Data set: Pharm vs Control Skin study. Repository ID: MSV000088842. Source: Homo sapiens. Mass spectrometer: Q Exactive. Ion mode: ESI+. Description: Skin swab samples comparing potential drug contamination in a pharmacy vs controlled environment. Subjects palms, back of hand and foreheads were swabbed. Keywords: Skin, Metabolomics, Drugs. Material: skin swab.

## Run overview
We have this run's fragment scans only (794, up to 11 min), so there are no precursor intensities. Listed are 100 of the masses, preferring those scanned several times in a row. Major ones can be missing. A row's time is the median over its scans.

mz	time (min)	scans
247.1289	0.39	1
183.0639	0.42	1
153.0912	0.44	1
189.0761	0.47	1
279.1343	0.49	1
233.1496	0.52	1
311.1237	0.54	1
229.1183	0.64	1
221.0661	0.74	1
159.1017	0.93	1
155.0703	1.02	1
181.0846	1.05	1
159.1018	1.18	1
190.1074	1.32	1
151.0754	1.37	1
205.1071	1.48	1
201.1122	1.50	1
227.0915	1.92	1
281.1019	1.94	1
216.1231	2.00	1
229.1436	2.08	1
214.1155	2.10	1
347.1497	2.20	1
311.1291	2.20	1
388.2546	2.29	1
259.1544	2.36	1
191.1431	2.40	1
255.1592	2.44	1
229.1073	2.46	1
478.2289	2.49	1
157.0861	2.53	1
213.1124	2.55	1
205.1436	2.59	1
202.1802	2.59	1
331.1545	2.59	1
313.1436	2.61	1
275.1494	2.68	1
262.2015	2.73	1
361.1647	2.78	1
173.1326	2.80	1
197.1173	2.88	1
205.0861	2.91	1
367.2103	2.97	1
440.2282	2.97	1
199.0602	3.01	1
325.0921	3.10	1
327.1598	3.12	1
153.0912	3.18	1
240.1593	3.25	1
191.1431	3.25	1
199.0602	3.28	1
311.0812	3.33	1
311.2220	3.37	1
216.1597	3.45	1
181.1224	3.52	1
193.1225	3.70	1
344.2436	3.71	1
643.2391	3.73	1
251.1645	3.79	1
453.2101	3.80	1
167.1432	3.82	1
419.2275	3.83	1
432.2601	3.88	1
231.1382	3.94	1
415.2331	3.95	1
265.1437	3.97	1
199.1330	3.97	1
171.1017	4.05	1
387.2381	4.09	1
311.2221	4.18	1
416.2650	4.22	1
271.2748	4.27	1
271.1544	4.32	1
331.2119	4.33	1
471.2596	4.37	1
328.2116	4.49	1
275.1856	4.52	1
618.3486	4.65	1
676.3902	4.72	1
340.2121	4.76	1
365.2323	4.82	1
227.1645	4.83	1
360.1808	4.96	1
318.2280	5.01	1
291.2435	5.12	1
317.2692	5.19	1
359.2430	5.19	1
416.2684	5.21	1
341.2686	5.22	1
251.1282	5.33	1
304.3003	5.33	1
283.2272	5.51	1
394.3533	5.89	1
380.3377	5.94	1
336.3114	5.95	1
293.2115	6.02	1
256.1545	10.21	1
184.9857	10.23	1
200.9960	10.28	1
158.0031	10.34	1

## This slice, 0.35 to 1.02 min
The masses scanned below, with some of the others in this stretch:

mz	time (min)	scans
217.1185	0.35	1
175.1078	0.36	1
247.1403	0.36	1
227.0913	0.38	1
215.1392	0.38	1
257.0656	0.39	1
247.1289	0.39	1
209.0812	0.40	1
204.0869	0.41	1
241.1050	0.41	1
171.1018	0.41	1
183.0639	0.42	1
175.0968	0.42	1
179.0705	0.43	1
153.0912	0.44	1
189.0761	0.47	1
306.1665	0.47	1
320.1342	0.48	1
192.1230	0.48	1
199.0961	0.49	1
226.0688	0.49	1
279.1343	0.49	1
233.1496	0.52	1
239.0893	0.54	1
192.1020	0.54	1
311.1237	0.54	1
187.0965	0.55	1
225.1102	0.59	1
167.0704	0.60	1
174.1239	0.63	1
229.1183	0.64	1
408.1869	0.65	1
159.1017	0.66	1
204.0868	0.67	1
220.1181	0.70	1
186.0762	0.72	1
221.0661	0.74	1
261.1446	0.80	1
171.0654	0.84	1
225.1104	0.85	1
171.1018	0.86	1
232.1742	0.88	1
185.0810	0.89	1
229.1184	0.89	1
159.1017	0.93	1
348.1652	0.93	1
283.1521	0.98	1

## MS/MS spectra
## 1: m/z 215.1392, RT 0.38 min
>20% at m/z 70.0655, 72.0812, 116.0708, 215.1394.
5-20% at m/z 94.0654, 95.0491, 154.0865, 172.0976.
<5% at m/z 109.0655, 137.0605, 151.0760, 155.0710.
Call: Ion C10H19N2O3+, likely [M+H]+ of C10H18N2O3; structure open. Estimated probability 0.97. Likely class: Carboxylic acids and derivatives.
Peak formulas, by exact mass: 215.1394 precursor; 172.0976 C8H14NO3+ (loss of C2H5N); 155.0710 C8H11O3+ (loss of C2H8N2); 154.0865 C8H12NO2+ (loss of C2H7NO); 116.0708 C5H10NO2+ (loss of C5H9NO); 95.0491 C6H7O+; 94.0654 C6H8N+; 72.0812 C4H10N+; 70.0655 C4H8N+
Structure candidates for C10H18N2O3 [M+H]+, most likely first: H-Pro-Val-OH, CC(C)C(NC(=O)C1CCCN1)C(=O)O: 0.11; none of these: 0.89

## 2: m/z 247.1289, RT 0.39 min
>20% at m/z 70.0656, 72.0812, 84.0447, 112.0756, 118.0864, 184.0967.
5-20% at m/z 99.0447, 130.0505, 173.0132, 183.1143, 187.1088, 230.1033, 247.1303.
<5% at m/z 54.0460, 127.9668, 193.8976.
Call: Tentatively gamma-glutamylvaline, CC(C)C(NC(=O)CCC(N)C(=O)O)C(=O)O (C10H18N2O5, [M+H]+). Estimated probability 0.68.
Peak formulas, by exact mass: 247.1303 precursor; 230.1033 C10H16NO5+ (loss of NH3); 187.1088 C8H15N2O3+ (loss of C2H4O2); 184.0967 C9H14NO3+ (loss of CH5NO2); 130.0505 C5H8NO3+; 118.0864 C5H12NO2+; 112.0756 C6H10NO+; 99.0447 C5H7O2+; 84.0447 C4H6NO+; 72.0812 C4H10N+; 70.0656 C4H8N+
Structure candidates for C10H18N2O5 [M+H]+, most likely first: gamma-glutamylvaline, CC(C)C(NC(=O)CCC(N)C(=O)O)C(=O)O: 0.68; 2-amino-5-[[(1S)-1-carboxybutyl]amino]-5-oxopentanoic acid, CCCC(NC(=O)CCC(N)C(=O)O)C(=O)O: 0.04; none of these: 0.28

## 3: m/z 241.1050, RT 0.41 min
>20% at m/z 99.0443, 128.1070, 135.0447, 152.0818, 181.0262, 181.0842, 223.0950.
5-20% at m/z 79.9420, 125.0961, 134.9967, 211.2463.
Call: Losses from the precursor: H2O to 223.0950, C2H4O2 to 181.0842. By mass alone: 152.0818 C7H10N3O+, 125.0961 C8H13O+, 99.0443 C5H7O2+.

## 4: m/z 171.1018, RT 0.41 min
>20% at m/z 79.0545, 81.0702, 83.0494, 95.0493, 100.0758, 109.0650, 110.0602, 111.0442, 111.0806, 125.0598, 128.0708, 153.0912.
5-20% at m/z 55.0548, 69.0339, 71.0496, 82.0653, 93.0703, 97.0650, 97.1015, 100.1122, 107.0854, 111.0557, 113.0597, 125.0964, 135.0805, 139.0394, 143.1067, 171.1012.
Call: Ion C9H15O3+, likely [M+H]+ of C9H14O3; structure open. Estimated probability 0.82.
Peak formulas, by exact mass: 171.1012 precursor; 153.0912 C9H13O2+ (loss of H2O); 143.1067 C8H15O2+ (loss of CO); 135.0805 C9H11O+ (loss of 2 H2O); 125.0964 C8H13O+ (loss of CH2O2); 125.0598 C7H9O2+ (loss of C2H6O); 113.0597 C6H9O2+ (loss of C3H6O); 111.0806 C7H11O+ (loss of C2H4O2); 111.0442 C6H7O2+ (loss of C3H8O); 109.0650 C7H9O+ (loss of C2H6O2); 107.0854 C8H11+ (loss of CH2O2 + H2O); 97.1015 C7H13+ (loss of C2H2O3); 97.0650 C6H9O+ (loss of C3H6O2); 95.0493 C6H7O+ (loss of C3H8O2); 93.0703 C7H9+ (loss of C2H6O3); 83.0494 C5H7O+ (loss of C4H8O2); 81.0702 C6H9+ (loss of C3H6O3); 79.0545 C6H7+ (loss of C3H8O3); 71.0496 C4H7O+; 69.0339 C4H5O+; 55.0548 C4H7+

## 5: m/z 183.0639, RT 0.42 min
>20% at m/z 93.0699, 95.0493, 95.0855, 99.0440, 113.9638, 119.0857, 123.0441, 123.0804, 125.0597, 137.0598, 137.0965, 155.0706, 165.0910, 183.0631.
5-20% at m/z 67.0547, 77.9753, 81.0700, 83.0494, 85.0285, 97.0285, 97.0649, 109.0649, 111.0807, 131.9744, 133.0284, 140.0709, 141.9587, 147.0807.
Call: By mass alone: 155.0706 C8H11O3+, 137.0598 C8H9O2+, 125.0597 C7H9O2+, 123.0441 C7H7O2+, 111.0807 C7H11O+, 109.0649 C7H9O+, 99.0440 C5H7O2+, 97.0649 C6H9O+, 97.0285 C5H5O2+, 95.0855 C7H11+, 95.0493 C6H7O+, 93.0699 C7H9+, 85.0285 C4H5O2+, 83.0494 C5H7O+, 81.0700 C6H9+, 67.0547 C5H7+.

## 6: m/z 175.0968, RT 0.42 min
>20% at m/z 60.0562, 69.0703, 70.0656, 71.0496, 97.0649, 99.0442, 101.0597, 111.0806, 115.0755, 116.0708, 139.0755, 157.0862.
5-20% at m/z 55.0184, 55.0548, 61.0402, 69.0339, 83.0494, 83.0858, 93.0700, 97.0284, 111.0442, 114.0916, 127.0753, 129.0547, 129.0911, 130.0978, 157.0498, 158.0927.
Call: Losses from the precursor: H2O to 157.0862, 2 H2O to 139.0755, C2H4O2 to 115.0755, CH2O2 + H2O to 111.0806. By mass alone: 158.0927 C6H12N3O2+, 157.0862 C8H13O3+, 130.0978 C5H12N3O+, 129.0911 C7H13O2+, 129.0547 C6H9O3+, 127.0753 C7H11O2+, 116.0708 C5H10NO2+, 115.0755 C6H11O2+, 114.0916 C6H12NO+, 111.0806 C7H11O+, 101.0597 C5H9O2+, 99.0442 C5H7O2+, 97.0649 C6H9O+, 83.0858 C6H11+, 83.0494 C5H7O+, 71.0496 C4H7O+, 70.0656 C4H8N+, 69.0703 C5H9+, 69.0339 C4H5O+.

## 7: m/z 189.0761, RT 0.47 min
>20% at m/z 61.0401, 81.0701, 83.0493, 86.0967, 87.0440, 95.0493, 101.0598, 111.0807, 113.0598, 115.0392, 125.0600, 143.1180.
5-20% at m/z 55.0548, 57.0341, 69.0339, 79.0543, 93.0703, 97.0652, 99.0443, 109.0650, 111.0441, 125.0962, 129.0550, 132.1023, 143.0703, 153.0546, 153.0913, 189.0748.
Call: Losses from the precursor: 2 H2O to 153.0546, C2H4O2 to 129.0550, CH2O2 + H2O to 125.0600, C5H8O4 to 57.0341. By mass alone: 143.0703 C7H11O3+, 129.0550 C6H9O3+, 125.0600 C7H9O2+, 115.0392 C5H7O3+, 113.0598 C6H9O2+, 111.0807 C7H11O+, 111.0441 C6H7O2+, 109.0650 C7H9O+, 101.0598 C5H9O2+, 99.0443 C5H7O2+, 97.0652 C6H9O+, 95.0493 C6H7O+, 87.0440 C4H7O2+, 83.0493 C5H7O+, 81.0701 C6H9+, 79.0543 C6H7+, 69.0339 C4H5O+.

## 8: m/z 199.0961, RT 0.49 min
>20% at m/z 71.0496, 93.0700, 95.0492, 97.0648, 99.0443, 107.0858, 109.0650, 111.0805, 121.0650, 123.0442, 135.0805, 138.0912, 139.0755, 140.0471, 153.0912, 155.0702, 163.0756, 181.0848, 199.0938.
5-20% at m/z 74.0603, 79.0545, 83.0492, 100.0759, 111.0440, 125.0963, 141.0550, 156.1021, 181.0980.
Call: Losses from the precursor: H2O to 181.0848, CH2O2 to 153.0912, C2H4O2 to 139.0755, CH2O2 + H2O to 135.0805. By mass alone: 155.0702 C8H11O3+, 153.0912 C9H13O2+, 141.0550 C7H9O3+, 139.0755 C8H11O2+, 138.0912 C8H12NO+, 135.0805 C9H11O+, 125.0963 C8H13O+, 123.0442 C7H7O2+, 121.0650 C8H9O+, 111.0805 C7H11O+, 111.0440 C6H7O2+, 109.0650 C7H9O+, 107.0858 C8H11+, 99.0443 C5H7O2+, 97.0648 C6H9O+, 95.0492 C6H7O+, 93.0700 C7H9+, 83.0492 C5H7O+, 79.0545 C6H7+, 74.0603 C3H8NO+, 71.0496 C4H7O+.

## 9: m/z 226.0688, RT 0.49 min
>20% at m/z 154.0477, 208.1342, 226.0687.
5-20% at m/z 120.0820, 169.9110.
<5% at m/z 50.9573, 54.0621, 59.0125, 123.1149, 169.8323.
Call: Ion formula C8H13NNaO5+; adduct and structure open. Another ion of the same compound would help confirm this.

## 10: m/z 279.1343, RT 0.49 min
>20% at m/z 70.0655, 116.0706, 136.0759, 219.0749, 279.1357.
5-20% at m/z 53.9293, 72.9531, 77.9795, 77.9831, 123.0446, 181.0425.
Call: Likely tyrosyl-proline, NC(Cc1ccc(O)cc1)C(=O)N1CCCC1C(=O)O or a close isomer (C14H18N2O4, [M+H]+). Estimated probability 0.76.
Peak formulas, by exact mass: 279.1357 precursor; 136.0759 C8H10NO+; 123.0446 C7H7O2+; 116.0706 C5H10NO2+; 70.0655 C4H8N+

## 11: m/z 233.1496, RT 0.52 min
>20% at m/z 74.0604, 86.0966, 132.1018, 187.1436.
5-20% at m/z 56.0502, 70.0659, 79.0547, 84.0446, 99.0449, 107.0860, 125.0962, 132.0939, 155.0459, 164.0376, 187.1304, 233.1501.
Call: Ion C10H21N2O4+, likely [M+H]+ of C10H20N2O4; structure open. Estimated probability 0.95. Likely class: Carboxylic acids and derivatives.
Peak formulas, by exact mass: 233.1501 precursor; 187.1436 C9H19N2O2+ (loss of CH2O2); 132.1018 C6H14NO2+; 125.0962 C8H13O+; 107.0860 C8H11+; 99.0449 C5H7O2+; 86.0966 C5H12N+; 84.0446 C4H6NO+; 79.0547 C6H7+; 74.0604 C3H8NO+; 70.0659 C4H8N+; 56.0502 C3H6N+

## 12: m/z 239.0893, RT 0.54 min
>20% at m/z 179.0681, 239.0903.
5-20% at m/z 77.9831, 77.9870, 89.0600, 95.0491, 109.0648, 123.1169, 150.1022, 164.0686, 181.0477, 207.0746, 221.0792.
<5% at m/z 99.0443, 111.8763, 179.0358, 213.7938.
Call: Ion C10H16NaO5+, likely [M+Na]+ of C10H16O5; structure open. Estimated probability 0.88.
Peak formulas, by exact mass: 239.0903 precursor; 221.0792 C10H14NaO4+ (loss of H2O); 181.0477 C7H10NaO4+ (loss of C3H6O); 179.0681 C8H12NaO3+ (loss of C2H4O2); 109.0648 C7H9O+; 99.0443 C5H7O2+; 95.0491 C6H7O+; 89.0600 C4H9O2+

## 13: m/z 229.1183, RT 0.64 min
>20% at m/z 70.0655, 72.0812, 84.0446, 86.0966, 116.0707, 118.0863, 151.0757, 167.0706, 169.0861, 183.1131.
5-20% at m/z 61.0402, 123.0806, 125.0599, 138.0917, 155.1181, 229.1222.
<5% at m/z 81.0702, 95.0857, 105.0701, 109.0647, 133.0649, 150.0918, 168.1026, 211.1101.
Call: Level 3: C10H16N2O4 | [M+H]+ | Pyroglutamylvaline or isomer | CC(C)C(NC(=O)C1CCC(=O)N1)C(=O)O. Class: Carboxylic acids and derivatives.
Peak formulas, by exact mass: 183.1131 C9H15N2O2+ (loss of CH2O2); 155.1181 C8H15N2O+ (loss of C2H2O3); 138.0917 C8H12NO+ (loss of C2H5NO3); 118.0863 C5H12NO2+; 116.0707 C5H10NO2+; 86.0966 C5H12N+; 84.0446 C4H6NO+; 72.0812 C4H10N+; 70.0655 C4H8N+

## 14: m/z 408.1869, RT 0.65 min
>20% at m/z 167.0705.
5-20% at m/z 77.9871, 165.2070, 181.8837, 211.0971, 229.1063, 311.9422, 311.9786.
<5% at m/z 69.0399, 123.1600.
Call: Ion C17H30NO10+, likely [M+NH4]+ of C17H26O10; structure open. Estimated probability 0.97.
Peak formulas, by exact mass: 211.0971 C11H15O4+; 167.0705 C9H11O3+
Structure candidates for C17H26O10 [M+NH4]+, most likely first: COc1cc(CC(O)CO)cc(OC)c1OC1OC(CO)C(O)C(O)C1O: 0.22; Todatriol glucoside, COc1cc(CC(O)COC2OC(CO)C(O)C(O)C2O)cc(O)c1OC: 0.13; none of these: 0.65

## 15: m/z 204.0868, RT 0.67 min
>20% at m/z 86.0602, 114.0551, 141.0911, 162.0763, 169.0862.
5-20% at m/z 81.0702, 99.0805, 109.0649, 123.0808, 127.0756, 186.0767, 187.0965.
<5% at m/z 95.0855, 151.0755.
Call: Ion formula C8H14NO5+; adduct and structure open. Estimated probability 1.00. Likely class: Carboxylic acids and derivatives.
Peak formulas, by exact mass: 186.0767 C8H12NO4+ (loss of H2O); 162.0763 C6H12NO4+ (loss of C2H2O); 127.0756 C7H11O2+ (loss of CH3NO3); 114.0551 C5H8NO2+ (loss of C3H6O3); 109.0649 C7H9O+ (loss of CH5NO4); 99.0805 C6H11O+; 95.0855 C7H11+; 86.0602 C4H8NO+; 81.0702 C6H9+

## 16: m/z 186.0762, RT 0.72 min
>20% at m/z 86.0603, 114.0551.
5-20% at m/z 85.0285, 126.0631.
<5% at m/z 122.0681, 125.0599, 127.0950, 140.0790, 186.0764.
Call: Ion C8H12NO4+, likely [M+H]+ of C8H11NO4; structure open. Estimated probability 0.72.
Peak formulas, by exact mass: 186.0764 precursor; 114.0551 C5H8NO2+ (loss of C3H4O2); 86.0603 C4H8NO+; 85.0285 C4H5O2+

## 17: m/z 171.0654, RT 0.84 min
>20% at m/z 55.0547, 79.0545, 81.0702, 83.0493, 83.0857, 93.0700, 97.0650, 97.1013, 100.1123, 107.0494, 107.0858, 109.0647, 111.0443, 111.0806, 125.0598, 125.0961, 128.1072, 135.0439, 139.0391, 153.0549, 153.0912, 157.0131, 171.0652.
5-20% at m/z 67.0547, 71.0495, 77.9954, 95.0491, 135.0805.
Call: Ion C8H11O4+, likely [M+H]+ of C8H10O4; structure open. Estimated probability 0.76.
Peak formulas, by exact mass: 171.0652 precursor; 153.0549 C8H9O3+ (loss of H2O); 139.0391 C7H7O3+ (loss of CH4O); 135.0439 C8H7O2+ (loss of 2 H2O); 125.0598 C7H9O2+ (loss of CH2O2); 111.0443 C6H7O2+ (loss of C2H4O2); 109.0647 C7H9O+ (loss of CH2O3); 107.0494 C7H7O+ (loss of CH2O2 + H2O); 97.0650 C6H9O+ (loss of C2H2O3); 95.0491 C6H7O+ (loss of C2H4O3); 93.0700 C7H9+ (loss of CH2O4); 83.0857 C6H11+ (loss of C2O4); 83.0493 C5H7O+ (loss of C3H4O3); 81.0702 C6H9+ (loss of C2H2O4); 79.0545 C6H7+ (loss of C2H4O4); 71.0495 C4H7O+; 67.0547 C5H7+; 55.0547 C4H7+
Structure candidates for C8H10O4 [M+H]+, most likely first: 3,4-dihydroxyphenylglycol, OCC(O)c1ccc(O)c(O)c1: 0.07; 1,6-dihydroxy-2-methylcyclohexa-2,4-dienecarboxylic acid, CC1=CC=CC(O)C1(O)C(=O)O: 0.03; none of these: 0.90

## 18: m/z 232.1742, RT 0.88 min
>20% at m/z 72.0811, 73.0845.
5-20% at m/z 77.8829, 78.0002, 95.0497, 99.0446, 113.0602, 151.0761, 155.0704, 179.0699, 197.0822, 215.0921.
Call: Ion C11H23N2O3+, likely [M+H]+ of C11H22N2O3; structure open. The selected precursor is its M+1 isotope peak. Estimated probability 0.92.

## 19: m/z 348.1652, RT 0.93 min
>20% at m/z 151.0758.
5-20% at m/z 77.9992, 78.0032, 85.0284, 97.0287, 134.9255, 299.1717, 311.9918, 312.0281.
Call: Ion formula probably C15H26NO8+. Estimated probability 0.56.
Peak formulas, by exact mass: 151.0758 C9H11O2+; 97.0287 C5H5O2+; 85.0284 C4H5O2+

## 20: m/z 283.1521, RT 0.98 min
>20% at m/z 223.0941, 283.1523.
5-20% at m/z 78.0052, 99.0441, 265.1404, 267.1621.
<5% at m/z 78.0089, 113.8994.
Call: Ion formula probably C13H24NaO5+. This scan alone may not settle the call. Estimated probability 0.84.
Peak formulas, by exact mass: 283.1523 precursor; 223.0941 C10H16NaO4+ (loss of C3H8O); 99.0441 C5H7O2+

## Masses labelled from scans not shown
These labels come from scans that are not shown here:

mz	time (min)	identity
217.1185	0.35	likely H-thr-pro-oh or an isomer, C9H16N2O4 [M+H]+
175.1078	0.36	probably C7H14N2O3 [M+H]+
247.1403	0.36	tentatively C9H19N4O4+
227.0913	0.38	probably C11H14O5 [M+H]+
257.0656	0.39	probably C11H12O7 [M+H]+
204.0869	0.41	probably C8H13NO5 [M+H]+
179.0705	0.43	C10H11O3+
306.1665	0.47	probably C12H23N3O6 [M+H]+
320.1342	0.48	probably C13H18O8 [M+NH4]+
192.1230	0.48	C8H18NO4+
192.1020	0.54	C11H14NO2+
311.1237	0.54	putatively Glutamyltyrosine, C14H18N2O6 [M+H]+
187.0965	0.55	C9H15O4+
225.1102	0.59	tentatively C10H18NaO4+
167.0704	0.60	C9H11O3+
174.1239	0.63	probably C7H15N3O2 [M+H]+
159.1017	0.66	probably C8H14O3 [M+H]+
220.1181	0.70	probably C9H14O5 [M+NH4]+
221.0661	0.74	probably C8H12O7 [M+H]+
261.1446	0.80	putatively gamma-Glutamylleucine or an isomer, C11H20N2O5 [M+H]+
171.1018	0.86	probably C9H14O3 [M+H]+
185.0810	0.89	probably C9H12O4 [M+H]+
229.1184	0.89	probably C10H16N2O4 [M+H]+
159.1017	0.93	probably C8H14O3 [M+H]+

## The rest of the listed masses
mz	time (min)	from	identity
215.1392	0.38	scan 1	probably C10H18N2O3 [M+H]+
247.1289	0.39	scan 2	tentatively gamma-glutamylvaline, C10H18N2O5 [M+H]+
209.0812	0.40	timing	probably [M+H-H2O]+ of the molecule that gives 227.0913 (C11H14O5)
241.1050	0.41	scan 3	unknown
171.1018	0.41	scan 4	probably C9H14O3 [M+H]+
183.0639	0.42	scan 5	unknown
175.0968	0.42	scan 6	unknown
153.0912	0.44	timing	probably [M+H-H2O]+ of the molecule that gives 171.1018 (C9H14O3)
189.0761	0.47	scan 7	unknown
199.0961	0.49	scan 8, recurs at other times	unknown (perhaps background, or a peak's tail)
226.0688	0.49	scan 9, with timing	probably [M+Na]+ of the molecule that gives 204.0869 (C8H13NO5)
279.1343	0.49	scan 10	likely tyrosyl-proline or an isomer, C14H18N2O4 [M+H]+
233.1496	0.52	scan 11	probably C10H20N2O4 [M+H]+
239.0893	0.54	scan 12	probably C10H16O5 [M+Na]+
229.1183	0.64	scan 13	tentatively Pyroglutamylvaline or an isomer, C10H16N2O4 [M+H]+
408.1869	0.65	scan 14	probably C17H26O10 [M+NH4]+
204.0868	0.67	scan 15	C8H14NO5+
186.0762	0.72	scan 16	probably C8H11NO4 [M+H]+
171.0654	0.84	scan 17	probably C8H10O4 [M+H]+
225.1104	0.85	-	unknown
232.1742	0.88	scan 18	perhaps an isotope peak of C11H23N2O3+
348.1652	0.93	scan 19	tentatively C15H26NO8+
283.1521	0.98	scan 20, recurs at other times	tentatively C13H24NaO5+ (perhaps background, or a peak's tail)

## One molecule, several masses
- At 0.38 min, 2 masses probably come from one molecule, C11H14O5: 227.0913 [M+H]+ and 209.0812 [M+H-H2O]+.
- At 0.41 min, 2 masses probably come from one molecule, C8H13NO5: 204.0869 [M+H]+ and 226.0688 [M+Na]+.
- At 0.41 min, 2 masses probably come from one molecule, C9H14O3: 171.1018 [M+H]+ and 153.0912 [M+H-H2O]+.